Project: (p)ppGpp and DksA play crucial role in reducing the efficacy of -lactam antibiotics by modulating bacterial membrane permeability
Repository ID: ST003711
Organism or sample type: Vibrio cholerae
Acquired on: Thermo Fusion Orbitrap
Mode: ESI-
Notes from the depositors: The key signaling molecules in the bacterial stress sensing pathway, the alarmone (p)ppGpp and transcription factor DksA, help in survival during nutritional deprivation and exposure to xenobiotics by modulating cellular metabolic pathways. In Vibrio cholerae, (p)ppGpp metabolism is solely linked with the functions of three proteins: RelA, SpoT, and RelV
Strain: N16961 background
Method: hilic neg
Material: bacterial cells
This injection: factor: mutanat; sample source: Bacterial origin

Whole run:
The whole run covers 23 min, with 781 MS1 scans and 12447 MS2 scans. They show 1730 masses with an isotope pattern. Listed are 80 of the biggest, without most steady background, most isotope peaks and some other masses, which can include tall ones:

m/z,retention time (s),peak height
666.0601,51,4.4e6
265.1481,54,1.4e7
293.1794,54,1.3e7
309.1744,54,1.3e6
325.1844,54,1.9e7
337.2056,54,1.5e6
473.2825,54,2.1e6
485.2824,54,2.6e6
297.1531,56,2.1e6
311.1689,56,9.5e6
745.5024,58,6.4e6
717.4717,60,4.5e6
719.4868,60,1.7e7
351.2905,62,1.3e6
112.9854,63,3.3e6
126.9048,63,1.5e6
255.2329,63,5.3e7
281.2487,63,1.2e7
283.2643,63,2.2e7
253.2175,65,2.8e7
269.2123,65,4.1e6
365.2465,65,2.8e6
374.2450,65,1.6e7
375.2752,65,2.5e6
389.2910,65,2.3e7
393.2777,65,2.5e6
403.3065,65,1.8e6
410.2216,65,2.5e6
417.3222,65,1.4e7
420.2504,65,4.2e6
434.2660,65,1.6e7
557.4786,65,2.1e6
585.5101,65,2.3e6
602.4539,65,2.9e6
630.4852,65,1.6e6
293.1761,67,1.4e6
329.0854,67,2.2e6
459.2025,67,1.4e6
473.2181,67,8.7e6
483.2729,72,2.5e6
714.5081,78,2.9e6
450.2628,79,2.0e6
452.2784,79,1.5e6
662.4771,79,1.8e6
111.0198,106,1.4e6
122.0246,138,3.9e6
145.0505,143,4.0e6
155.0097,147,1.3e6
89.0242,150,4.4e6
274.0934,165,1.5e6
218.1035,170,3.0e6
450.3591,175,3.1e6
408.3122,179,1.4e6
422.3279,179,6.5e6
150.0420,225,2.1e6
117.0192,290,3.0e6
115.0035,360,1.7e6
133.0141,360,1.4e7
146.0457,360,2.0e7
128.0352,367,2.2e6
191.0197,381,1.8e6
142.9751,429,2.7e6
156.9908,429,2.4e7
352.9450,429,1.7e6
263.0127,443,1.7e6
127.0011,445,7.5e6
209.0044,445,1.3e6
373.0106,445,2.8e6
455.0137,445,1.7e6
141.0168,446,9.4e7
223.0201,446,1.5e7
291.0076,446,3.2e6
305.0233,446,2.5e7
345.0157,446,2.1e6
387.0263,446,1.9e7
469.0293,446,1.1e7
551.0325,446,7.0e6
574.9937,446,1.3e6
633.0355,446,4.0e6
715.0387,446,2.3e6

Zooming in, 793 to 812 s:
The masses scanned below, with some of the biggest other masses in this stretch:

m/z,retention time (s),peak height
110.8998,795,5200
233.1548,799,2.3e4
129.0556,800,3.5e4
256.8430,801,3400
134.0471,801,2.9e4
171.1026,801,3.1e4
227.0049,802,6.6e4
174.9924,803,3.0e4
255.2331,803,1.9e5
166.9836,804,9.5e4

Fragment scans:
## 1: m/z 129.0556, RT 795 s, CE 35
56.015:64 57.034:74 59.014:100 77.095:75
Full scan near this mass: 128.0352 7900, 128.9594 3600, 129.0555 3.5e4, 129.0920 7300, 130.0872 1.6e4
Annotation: Best ion formula, uncertain: C6H9O3-. (p = 0.88).
Peak assignments: 57.034 C3H5O- (loss of C3H4O2) | 59.014 C2H3O2- (loss of C4H6O)

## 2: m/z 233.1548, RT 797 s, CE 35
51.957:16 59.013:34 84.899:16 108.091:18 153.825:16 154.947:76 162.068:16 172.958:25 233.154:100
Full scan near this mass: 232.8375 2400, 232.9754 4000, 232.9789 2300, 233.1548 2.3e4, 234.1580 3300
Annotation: Best ion formula, uncertain: C15H21O2-. This scan alone may not settle the call. Much of the strong signal is not assigned to this ion.

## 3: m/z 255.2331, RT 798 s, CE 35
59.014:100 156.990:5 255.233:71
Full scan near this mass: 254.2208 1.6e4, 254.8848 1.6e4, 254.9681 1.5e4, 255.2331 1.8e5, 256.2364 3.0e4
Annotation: C16H31O2-; most likely C16H32O2 as [M-H]-. No structure assigned. (p = 0.79).
Peak assignments: 59.014 C2H3O2- | 255.233 precursor
Structure candidates for C16H32O2 [M-H]-, most likely first: 35% Palmitic acid, CCCCCCCCCCCCCCCC(=O)O | 11% Tetradecyl acetate, CCCCCCCCCCCCCCOC(C)=O | 54% something else

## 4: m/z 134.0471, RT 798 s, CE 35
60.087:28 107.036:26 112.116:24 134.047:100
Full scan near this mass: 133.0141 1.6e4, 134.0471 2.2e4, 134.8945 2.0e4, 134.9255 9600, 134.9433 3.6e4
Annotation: Ion formula C5H4N5-; adduct and structure open. This scan alone may not settle the call.

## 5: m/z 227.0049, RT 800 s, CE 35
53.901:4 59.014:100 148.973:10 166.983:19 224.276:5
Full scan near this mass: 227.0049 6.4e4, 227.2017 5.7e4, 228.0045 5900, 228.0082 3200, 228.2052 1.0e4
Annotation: Mass differences fit C2H4O2 to 166.983.

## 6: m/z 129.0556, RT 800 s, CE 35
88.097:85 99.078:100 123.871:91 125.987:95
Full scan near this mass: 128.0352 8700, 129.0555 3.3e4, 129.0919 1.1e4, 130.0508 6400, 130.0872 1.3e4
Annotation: Ion formula C6H9O3-; adduct and structure open. This scan alone may not settle the call. Much of the strong signal is not assigned to this ion.

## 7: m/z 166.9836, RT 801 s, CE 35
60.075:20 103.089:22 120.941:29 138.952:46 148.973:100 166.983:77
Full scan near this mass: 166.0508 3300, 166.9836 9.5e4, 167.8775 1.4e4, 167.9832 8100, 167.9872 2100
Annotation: Reads as inorganic or metal-containing ion. (p = 0.65)

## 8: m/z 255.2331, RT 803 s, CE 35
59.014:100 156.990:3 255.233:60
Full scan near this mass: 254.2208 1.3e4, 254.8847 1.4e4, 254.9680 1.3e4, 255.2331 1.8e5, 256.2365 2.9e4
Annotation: C16H31O2-; most likely C16H32O2 as [M-H]-. No structure assigned. (p = 0.73).
Peak assignments: 59.014 C2H3O2- | 255.233 precursor
Structure candidates for C16H32O2 [M-H]-, most likely first: 25% Tetradecyl acetate, CCCCCCCCCCCCCCOC(C)=O | 5% tetradecan-2-yl acetate, CCCCCCCCCCCCC(C)OC(C)=O | 4% tetradecan-7-yl acetate, CCCCCCCC(CCCCCC)OC(C)=O | 66% something else

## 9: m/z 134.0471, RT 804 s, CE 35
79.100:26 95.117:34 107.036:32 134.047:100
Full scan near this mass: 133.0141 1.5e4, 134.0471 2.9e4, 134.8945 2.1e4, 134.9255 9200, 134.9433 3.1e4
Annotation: Ion formula C5H4N5-; adduct and structure open. This scan alone may not settle the call.

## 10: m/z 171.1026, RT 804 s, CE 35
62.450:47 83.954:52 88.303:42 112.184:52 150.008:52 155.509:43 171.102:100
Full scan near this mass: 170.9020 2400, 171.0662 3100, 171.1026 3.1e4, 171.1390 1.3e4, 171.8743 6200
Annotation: Best ion formula, uncertain: C9H15O3-. This scan alone may not settle the call. Much of the strong signal is not assigned to this ion.

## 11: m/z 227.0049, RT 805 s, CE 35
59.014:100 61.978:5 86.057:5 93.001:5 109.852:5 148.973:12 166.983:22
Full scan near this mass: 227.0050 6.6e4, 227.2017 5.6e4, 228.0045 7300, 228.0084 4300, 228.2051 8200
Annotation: Ranked ion formulas (unconfirmed): C8H8N2O2PS-, score 0.11; C6H11O5S2-, score 0.10. Mass differences fit C2H4O2 to 166.983.

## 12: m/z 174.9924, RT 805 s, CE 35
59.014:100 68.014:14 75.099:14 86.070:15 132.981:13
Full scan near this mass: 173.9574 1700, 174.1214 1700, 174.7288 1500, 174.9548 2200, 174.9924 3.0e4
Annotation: Mass differences fit C2H2O to 132.981.

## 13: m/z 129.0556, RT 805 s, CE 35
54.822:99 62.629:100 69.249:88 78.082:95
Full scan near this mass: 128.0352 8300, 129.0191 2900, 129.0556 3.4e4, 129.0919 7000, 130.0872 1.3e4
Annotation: Best ion formula, uncertain: C6H9O3-. This scan alone may not settle the call. Much of the strong signal is not assigned to this ion.

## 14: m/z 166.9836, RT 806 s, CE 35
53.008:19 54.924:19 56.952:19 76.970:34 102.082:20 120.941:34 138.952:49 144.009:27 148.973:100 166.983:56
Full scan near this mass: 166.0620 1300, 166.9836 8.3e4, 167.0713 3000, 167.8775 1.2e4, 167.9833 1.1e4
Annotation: Reads as inorganic or metal-containing ion. (p = 0.80)

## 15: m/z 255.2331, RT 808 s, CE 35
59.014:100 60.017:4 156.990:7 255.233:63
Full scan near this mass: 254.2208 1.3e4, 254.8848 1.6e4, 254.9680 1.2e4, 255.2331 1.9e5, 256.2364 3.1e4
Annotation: Ion formula C16H31O2-; adduct and structure open. This scan alone may not settle the call. (p = 0.98).
Peak assignments: 59.014 C2H3O2- | 255.233 precursor
Structure candidates for C16H32O2 [M-H]-, most likely first: 22% Tetradecyl acetate, CCCCCCCCCCCCCCOC(C)=O | 4% tetradecan-2-yl acetate, CCCCCCCCCCCCC(C)OC(C)=O | 74% something else

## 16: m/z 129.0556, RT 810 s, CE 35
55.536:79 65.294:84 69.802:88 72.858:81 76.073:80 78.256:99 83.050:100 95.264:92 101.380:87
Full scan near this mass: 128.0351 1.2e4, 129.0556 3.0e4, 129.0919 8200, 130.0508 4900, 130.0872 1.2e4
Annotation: Best ion formula, uncertain: C6H9O3-. This scan alone may not settle the call. Much of the strong signal is not assigned to this ion.

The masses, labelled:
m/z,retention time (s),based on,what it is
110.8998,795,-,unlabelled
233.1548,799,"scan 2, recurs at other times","tentatively C15H21O2- (the spectrum may be mixed) (perhaps background, or a peak's tail)"
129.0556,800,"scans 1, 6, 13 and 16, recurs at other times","tentatively C6H9O3- (perhaps background, or a peak's tail)"
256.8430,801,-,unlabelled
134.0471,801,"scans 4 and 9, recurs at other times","probably C5H4N5- (perhaps background, or a peak's tail)"
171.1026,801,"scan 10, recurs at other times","tentatively C9H15O3- (the spectrum may be mixed) (perhaps background, or a peak's tail)"
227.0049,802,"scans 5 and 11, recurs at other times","unlabelled (perhaps background, or a peak's tail)"
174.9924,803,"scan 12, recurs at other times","unlabelled (perhaps background, or a peak's tail)"
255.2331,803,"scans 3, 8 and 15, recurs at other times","probably C16H32O2 [M-H]- (perhaps background, or a peak's tail)"
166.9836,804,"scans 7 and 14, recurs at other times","probably an inorganic or metal-containing ion (perhaps background, or a peak's tail)"